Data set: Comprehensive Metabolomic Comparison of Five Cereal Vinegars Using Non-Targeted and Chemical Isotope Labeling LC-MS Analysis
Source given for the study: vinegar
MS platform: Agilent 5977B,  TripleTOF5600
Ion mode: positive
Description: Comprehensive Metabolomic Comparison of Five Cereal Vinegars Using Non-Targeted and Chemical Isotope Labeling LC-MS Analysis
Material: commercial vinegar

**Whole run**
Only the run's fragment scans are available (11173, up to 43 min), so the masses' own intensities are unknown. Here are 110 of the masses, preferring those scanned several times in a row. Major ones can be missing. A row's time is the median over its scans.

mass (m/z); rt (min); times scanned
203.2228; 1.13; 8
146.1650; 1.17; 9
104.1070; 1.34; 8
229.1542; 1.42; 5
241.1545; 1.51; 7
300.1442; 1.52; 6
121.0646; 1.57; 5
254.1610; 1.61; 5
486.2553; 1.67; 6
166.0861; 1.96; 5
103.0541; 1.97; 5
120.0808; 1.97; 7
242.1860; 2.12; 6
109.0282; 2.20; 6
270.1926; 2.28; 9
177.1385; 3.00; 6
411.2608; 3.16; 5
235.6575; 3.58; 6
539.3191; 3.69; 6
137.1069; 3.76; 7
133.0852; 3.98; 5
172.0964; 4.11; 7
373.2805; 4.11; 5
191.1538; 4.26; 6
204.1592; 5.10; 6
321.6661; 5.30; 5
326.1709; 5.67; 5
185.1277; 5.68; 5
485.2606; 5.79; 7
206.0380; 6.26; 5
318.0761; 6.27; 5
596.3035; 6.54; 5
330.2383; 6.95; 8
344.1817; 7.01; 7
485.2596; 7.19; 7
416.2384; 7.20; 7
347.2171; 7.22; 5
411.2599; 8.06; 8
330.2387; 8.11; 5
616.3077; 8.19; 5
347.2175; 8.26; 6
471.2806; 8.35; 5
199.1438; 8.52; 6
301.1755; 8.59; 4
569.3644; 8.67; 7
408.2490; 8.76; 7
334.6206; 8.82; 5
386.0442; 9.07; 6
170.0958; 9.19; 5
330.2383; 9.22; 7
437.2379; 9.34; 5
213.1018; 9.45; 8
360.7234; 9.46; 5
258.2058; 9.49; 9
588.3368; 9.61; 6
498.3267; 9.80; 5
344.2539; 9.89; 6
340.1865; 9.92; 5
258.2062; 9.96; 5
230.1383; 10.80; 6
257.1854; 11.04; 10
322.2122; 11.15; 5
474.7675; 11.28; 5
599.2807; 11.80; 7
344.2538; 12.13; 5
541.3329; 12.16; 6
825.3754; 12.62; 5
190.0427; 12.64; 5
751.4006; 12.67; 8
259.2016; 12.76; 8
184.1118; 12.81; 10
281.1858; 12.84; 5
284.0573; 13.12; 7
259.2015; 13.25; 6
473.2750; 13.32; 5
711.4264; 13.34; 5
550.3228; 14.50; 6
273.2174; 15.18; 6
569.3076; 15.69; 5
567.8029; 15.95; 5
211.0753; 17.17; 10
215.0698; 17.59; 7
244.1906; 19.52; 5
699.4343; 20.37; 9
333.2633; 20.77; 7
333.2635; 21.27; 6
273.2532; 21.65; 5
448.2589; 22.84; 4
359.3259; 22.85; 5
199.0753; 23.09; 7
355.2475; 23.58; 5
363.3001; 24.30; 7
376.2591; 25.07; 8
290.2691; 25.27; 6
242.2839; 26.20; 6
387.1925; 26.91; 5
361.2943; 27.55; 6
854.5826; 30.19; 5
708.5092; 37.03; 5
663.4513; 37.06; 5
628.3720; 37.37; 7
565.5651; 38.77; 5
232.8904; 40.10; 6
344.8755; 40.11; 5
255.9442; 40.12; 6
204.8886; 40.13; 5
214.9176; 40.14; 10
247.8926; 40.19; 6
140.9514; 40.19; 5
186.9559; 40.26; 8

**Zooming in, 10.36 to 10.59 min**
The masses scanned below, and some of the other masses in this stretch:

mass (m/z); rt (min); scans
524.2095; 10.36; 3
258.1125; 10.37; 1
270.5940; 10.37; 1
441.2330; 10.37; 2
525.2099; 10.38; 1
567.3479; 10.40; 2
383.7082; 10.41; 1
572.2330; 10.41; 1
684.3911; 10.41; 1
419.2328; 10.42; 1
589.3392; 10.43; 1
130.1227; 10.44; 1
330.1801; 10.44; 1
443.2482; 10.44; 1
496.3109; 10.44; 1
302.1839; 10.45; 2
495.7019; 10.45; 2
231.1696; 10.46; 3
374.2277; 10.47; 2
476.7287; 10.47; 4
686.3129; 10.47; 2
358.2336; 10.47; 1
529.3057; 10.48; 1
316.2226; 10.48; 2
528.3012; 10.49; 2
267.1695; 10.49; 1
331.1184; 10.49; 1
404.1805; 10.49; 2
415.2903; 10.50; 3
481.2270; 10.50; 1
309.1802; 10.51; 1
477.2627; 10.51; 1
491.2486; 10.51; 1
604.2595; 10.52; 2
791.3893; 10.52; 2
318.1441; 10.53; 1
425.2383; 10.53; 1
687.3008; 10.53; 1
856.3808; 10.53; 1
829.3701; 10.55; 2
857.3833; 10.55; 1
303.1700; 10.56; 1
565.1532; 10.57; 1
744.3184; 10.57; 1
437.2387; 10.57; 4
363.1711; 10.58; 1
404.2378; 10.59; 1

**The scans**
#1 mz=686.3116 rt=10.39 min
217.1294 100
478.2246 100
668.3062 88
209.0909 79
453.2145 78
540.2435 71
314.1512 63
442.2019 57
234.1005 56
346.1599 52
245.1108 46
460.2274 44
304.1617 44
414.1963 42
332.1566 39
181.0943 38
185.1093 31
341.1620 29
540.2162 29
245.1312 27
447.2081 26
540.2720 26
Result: Precursor loses H2O to 668.3062.

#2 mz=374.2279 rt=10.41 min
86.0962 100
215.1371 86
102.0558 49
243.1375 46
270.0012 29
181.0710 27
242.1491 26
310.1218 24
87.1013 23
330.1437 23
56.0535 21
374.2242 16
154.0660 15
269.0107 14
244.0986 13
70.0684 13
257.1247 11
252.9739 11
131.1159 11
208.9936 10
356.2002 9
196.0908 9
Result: Best ion formula, uncertain: C17H32N3O6+. (p = 0.85).
Annotated peaks: 257.1247 = C12H19NO5+• | 243.1375 = C16H19O2+ | 242.1491 = C11H20N3O3+ | 181.0710 = C6H13O6+ | 154.0660 = C11H8N+ | 102.0558 = C4H8NO2+ | 86.0962 = C5H12N+
Chance of each structure for C17H31N3O6 [M+H]+: Leu-Glu-Leu, CC(C)CC(N)C(=O)NC(CCC(=O)O)C(=O)NC(CC(C)C)C(=O)O, p=0.07 | Ile-Glu-Ile, CCC(C)C(N)C(=O)NC(CCC(=O)O)C(=O)NC(C(=O)O)C(C)CC, p=0.07 | Glu-Ile-Leu, CCC(C)C(NC(=O)C(N)CCC(=O)O)C(=O)NC(CC(C)C)C(=O)O, p=0.06 | Leu-Glu-Ile, CCC(C)C(NC(=O)C(CCC(=O)O)NC(=O)C(N)CC(C)C)C(=O)O, p=0.06 | Glu-Leu-Leu, CC(C)CC(NC(=O)C(CC(C)C)NC(=O)C(N)CCC(=O)O)C(=O)O, p=0.06 | none of these, p=0.68

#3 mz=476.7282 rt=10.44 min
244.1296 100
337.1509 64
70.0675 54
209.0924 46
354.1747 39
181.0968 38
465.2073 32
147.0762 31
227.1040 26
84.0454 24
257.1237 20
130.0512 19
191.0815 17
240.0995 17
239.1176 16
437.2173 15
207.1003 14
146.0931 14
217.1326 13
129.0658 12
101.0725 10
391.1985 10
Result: Fragments with one fitting formula: 147.0762 C5H11N2O3+, 129.0658 C5H9N2O2+, 84.0454 C4H6NO+. Commonly read as 84.0454 (glutamate or glutamine fragment), though other structures fit.

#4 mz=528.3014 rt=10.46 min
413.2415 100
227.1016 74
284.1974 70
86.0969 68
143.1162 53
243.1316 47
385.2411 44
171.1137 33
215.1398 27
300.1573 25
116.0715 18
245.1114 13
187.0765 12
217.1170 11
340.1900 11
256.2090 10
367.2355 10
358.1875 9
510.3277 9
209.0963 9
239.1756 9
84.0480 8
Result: Ion C24H42N5O8+, likely [M+H]+ of C24H41N5O8; structure open. (p = 0.98).
Annotated peaks: 413.2415 = C19H33N4O6+ | 358.1875 = C17H28NO7+ | 340.1900 = C21H26NO3+ | 284.1974 = C14H26N3O3+ | 245.1114 = C8H15N5O4+• | 243.1316 = C6H19N4O6+ | 239.1756 = C13H23N2O2+ | 215.1398 = C10H19N2O3+ | 209.0963 = C15H13O+ | 187.0765 = C12H11O2+ | 171.1137 = C8H15N2O2+ | 116.0715 = C5H10NO2+ | 86.0969 = C5H12N+

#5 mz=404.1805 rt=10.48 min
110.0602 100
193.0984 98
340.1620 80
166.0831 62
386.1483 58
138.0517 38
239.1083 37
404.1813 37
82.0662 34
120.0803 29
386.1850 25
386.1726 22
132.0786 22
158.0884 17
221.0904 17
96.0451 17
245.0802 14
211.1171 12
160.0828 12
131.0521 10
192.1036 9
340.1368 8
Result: Precursor loses H2O to 386.1726. Tentative formulas, best first: C20H26N3O6+, score 0.74. The first would be C20H25N3O6 as [M+H]+. Under C20H26N3O6+: fragment formulas: 386.1726 C20H24N3O5+, 245.0802 C14H13O4+, 239.1083 C16H15O2+, 211.1171 C8H19O6+, 193.0984 C10H13N2O2+, 192.1036 C11H14NO2+, 166.0831 C4H12N3O4+, 120.0803 C8H10N+, 110.0602 C6H8NO+, 96.0451 C5H6NO+, 82.0662 C5H8N+.

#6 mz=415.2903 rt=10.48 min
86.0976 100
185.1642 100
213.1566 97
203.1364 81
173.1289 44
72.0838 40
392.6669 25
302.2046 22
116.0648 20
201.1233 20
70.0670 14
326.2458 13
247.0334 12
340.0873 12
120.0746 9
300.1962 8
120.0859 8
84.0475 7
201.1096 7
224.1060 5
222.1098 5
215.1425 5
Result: Best ion formula, uncertain: C20H39N4O5+. A better scan would help confirm this.

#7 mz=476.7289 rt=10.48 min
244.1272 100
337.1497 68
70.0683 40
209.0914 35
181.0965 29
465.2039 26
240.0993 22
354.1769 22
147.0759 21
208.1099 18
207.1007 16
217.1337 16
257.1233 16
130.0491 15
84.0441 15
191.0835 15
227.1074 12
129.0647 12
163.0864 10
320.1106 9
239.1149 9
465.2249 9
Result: Fragments with one fitting formula: 147.0759 C5H11N2O3+, 84.0441 C4H6NO+.

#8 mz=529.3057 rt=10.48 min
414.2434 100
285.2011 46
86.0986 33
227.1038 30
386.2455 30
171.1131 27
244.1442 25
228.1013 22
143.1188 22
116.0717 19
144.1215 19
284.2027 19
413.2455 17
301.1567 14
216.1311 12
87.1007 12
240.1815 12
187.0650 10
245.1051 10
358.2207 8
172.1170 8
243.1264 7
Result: Ion formula C24H42N5O8+; adduct and structure open. What was isolated is the M+1 isotope of that ion.

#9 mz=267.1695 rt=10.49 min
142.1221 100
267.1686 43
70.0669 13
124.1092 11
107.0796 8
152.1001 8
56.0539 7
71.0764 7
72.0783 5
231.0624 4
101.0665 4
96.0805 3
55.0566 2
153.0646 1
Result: Tentative formulas, best first: C14H23N2O3+, score 0.12.

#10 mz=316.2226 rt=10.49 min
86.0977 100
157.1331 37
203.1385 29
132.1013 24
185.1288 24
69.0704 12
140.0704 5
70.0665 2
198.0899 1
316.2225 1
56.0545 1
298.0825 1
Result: Ion C15H30N3O4+, likely [M+H]+ of C15H29N3O4; structure open. (p = 0.99).
Annotated peaks: 316.2225 = precursor | 203.1385 = C9H19N2O3+ | 185.1288 = C9H17N2O2+ | 157.1331 = C8H17N2O+ | 140.0704 = C7H10NO2+ | 132.1013 = C6H14NO2+ | 86.0977 = C5H12N+ | 69.0704 = C5H9+
Chance of each structure for C15H29N3O4 [M+H]+: Leu-Ala-Leu, CC(C)CC(N)C(=O)NC(C)C(=O)NC(CC(C)C)C(=O)O, p=0.13 | none of these, p=0.87

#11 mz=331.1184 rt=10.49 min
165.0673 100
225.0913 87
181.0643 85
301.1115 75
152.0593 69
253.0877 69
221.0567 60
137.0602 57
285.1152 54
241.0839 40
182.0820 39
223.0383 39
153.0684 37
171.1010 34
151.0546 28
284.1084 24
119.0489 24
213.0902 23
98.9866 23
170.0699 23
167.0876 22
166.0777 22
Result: Precursor loses CH2O2 to 285.1152, C6H12O6 to 151.0546. Tentative formulas, best first: C17H20N2O3P+, score 0.21.

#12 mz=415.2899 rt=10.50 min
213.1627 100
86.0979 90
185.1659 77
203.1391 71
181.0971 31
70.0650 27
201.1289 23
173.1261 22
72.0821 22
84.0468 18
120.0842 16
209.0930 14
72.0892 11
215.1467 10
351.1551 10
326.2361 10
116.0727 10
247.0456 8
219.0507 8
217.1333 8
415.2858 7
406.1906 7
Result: Ion C20H39N4O5+, likely [M+H]+ of C20H38N4O5; structure open. (p = 0.92). Class: Polypeptides.
Annotated peaks: 217.1333 = C13H17N2O+ | 213.1627 = C16H21+ | 209.0930 = C10H13N2O3+ | 203.1391 = C9H19N2O3+ | 201.1289 = C14H17O+ | 185.1659 = C10H21N2O+ | 181.0971 = C9H13N2O2+ | 70.0650 = C4H8N+

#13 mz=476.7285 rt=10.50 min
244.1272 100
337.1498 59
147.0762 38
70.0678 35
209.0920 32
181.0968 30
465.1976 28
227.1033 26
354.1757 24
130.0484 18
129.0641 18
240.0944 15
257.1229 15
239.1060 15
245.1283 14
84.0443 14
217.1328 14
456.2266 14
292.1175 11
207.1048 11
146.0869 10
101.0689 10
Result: Fragments with one fitting formula: 147.0762 C5H11N2O3+, 84.0443 C4H6NO+.

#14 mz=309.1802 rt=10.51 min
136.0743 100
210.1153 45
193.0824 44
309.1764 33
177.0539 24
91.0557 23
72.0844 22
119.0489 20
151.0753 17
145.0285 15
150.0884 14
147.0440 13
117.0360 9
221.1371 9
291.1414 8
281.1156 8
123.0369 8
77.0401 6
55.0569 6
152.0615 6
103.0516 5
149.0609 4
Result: Ion C16H25N2O4+, likely [M+H]+ of C16H24N2O4; structure open. (p = 0.95). Class: Carboxylic acids and derivatives.
Annotated peaks: 210.1153 = C14H14N2+• | 177.0539 = C10H9O3+ | 151.0753 = C9H11O2+ | 149.0609 = C9H9O2+ | 147.0440 = C9H7O2+ | 145.0285 = C9H5O2+ | 119.0489 = C8H7O+
Chance of each structure for C16H24N2O4 [M+H]+: CCOC(=O)C(Cc1ccc(O)cc1)NC(=O)C(N)C(C)C (in silico), p=0.20 | none of these, p=0.80

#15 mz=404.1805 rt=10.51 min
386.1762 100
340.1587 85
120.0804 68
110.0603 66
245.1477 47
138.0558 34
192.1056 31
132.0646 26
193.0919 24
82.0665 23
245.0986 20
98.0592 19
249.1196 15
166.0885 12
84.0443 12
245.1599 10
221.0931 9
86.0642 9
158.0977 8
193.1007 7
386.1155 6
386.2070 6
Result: Fragments with one fitting formula: 158.0977 C11H12N+, 138.0558 C7H8NO2+, 132.0646 C5H10NO3+, 120.0804 C8H10N+, 84.0443 C4H6NO+. Commonly read as 120.0804 (phenylalanine immonium), though other structures fit.

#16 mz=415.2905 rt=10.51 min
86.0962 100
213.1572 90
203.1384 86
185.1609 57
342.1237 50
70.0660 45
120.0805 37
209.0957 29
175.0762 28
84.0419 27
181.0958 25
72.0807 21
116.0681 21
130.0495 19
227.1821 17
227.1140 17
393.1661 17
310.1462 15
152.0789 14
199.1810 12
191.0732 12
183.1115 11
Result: Fragments with one fitting formula: 130.0495 C5H8NO3+, 120.0805 C8H10N+, 86.0962 C5H12N+, 72.0807 C4H10N+, 70.0660 C4H8N+. Commonly read as 120.0805 (phenylalanine immonium), 86.0962 (leucine or isoleucine immonium), 70.0660 (proline immonium), though other structures fit.

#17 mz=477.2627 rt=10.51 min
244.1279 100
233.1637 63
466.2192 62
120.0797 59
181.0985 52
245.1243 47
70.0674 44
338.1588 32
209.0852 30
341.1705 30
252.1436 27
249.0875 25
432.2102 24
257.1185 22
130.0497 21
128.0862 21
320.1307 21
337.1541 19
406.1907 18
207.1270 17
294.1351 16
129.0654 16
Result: Fragments with one fitting formula: 130.0497 C5H8NO3+.

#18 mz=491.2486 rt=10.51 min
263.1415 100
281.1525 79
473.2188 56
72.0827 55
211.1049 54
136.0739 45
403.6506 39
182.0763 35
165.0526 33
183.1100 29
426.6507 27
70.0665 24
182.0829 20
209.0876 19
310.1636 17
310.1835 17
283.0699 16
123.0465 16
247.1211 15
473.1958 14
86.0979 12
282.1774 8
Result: Best ion formula, uncertain: C24H35N4O7+. (p = 0.59).
Annotated peaks: 473.2188 = C24H31N3O7+• | 283.0699 = C12H13NO7+• | 211.1049 = C5H15N4O5+ | 209.0876 = C5H13N4O5+ | 183.1100 = C4H15N4O4+ | 182.0829 = C12H10N2+• | 182.0763 = C4H12N3O5+ | 165.0526 = C7H7N3O2+•
Chance of each structure for C24H34N4O7 [M+H]+: CCC(C)C(NC(=O)C(N)CC(=O)O)C(=O)N1CCCC1C(=O)NC(Cc1ccccc1)C(=O)O, p=0.13 | none of these, p=0.87

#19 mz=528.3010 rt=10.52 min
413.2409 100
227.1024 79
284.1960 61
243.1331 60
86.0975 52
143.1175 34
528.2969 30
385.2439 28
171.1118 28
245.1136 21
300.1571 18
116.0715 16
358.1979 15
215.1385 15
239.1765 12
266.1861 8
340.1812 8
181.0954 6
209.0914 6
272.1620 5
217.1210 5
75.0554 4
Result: Ion C24H42N5O8+, likely [M+H]+ of C24H41N5O8; structure open. (p = 1.00).
Annotated peaks: 413.2409 = C19H33N4O6+ | 385.2439 = C18H33N4O5+ | 358.1979 = C16H28N3O6+ | 340.1812 = C11H26N5O7+ | 284.1960 = C14H26N3O3+ | 266.1861 = C14H24N3O2+ | 245.1136 = C10H17N2O5+ | 239.1765 = C13H23N2O2+ | 227.1024 = C10H15N2O4+ | 215.1385 = C10H19N2O3+ | 209.0914 = C10H13N2O3+ | 143.1175 = C7H15N2O+ | 116.0715 = C5H10NO2+ | 86.0975 = C5H12N+ | 75.0554 = C2H7N2O+

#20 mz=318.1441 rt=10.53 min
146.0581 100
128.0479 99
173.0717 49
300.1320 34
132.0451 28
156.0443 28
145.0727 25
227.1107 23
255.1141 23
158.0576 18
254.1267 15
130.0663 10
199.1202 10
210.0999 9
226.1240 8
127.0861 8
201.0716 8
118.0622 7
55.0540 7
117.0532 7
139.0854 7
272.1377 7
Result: C16H20N3O4+ fits the precursor's mass; [M+H]+ of C16H19N3O4. Structure not assigned.
Annotated peaks: 272.1377 = C15H18N3O2+ (loss of CH2O2) | 255.1141 = C15H15N2O2+ (loss of CH5NO2) | 254.1267 = C12H18N2O4+• | 226.1240 = C15H16NO+ (loss of CH4N2O3) | 173.0717 = C10H9N2O+ | 156.0443 = C10H6NO+ | 132.0451 = C8H6NO+ | 130.0663 = C9H8N+ | 127.0861 = C6H11N2O+ | 118.0622 = C3H8N3O2+ | 55.0540 = C4H7+

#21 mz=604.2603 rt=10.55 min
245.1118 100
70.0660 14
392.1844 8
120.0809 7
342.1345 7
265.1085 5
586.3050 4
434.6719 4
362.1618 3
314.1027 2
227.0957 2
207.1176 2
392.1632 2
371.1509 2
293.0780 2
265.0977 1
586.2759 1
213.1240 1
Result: Fragments with one fitting formula: 120.0809 C8H10N+, 70.0660 C4H8N+.

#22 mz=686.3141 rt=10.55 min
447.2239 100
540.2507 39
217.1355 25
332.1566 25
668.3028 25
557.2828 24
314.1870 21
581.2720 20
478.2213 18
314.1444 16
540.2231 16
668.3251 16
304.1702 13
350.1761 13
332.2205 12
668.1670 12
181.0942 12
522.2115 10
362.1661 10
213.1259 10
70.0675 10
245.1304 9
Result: Best ion formula, uncertain: C32H44N7O10+. (p = 0.64).
Annotated peaks: 668.3028 = C32H42N7O9+ (loss of H2O) | 581.2720 = C29H37N6O7+ | 314.1870 = C18H24N3O2+ | 304.1702 = C21H22NO+ | 245.1304 = C14H17N2O2+ | 181.0942 = C4H13N4O4+
Chance of each structure for C32H43N7O10 [M+H]+: NC(=O)CCC(NC(=O)C1CCC(=O)N1)C(=O)N1CCCC1C(=O)N1CCCC1C(=O)NC(Cc1ccccc1)C(=O)NC(CO)C(=O)O, p=0.38 | none of these, p=0.62

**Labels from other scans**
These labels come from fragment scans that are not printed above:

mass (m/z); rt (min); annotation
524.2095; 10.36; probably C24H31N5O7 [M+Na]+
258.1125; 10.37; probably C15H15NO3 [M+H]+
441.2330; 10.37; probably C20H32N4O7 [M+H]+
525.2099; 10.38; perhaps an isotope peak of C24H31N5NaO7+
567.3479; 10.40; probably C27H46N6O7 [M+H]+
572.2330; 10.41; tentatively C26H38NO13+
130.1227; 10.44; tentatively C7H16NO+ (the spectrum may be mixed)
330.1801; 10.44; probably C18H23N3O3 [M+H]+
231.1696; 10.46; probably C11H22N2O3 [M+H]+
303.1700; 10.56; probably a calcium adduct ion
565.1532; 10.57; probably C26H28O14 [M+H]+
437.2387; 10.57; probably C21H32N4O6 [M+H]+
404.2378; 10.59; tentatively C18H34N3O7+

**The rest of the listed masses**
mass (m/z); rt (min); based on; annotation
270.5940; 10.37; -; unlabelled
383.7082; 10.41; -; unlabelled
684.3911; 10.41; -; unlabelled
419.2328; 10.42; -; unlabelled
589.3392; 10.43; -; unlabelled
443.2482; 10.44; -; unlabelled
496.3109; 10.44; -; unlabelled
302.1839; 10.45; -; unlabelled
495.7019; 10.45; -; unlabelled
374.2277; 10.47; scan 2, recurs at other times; tentatively C17H32N3O6+ (perhaps background, or a peak's tail)
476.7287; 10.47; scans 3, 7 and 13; unlabelled
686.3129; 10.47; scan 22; tentatively C32H44N7O10+
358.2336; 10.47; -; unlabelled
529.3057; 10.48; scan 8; perhaps an isotope peak of C24H42N5O8+
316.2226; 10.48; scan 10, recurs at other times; probably C15H29N3O4 [M+H]+ (perhaps background, or a peak's tail)
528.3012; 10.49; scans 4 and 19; probably C24H41N5O8 [M+H]+
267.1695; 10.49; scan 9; unlabelled
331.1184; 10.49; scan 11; unlabelled
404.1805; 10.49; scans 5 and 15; unlabelled
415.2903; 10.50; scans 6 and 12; probably C20H38N4O5 [M+H]+
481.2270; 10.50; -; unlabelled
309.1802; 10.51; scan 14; probably C16H24N2O4 [M+H]+
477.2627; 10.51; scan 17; unlabelled
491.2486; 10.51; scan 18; tentatively C24H35N4O7+
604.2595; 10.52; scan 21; unlabelled
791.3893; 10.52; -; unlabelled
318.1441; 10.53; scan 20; probably C16H19N3O4 [M+H]+
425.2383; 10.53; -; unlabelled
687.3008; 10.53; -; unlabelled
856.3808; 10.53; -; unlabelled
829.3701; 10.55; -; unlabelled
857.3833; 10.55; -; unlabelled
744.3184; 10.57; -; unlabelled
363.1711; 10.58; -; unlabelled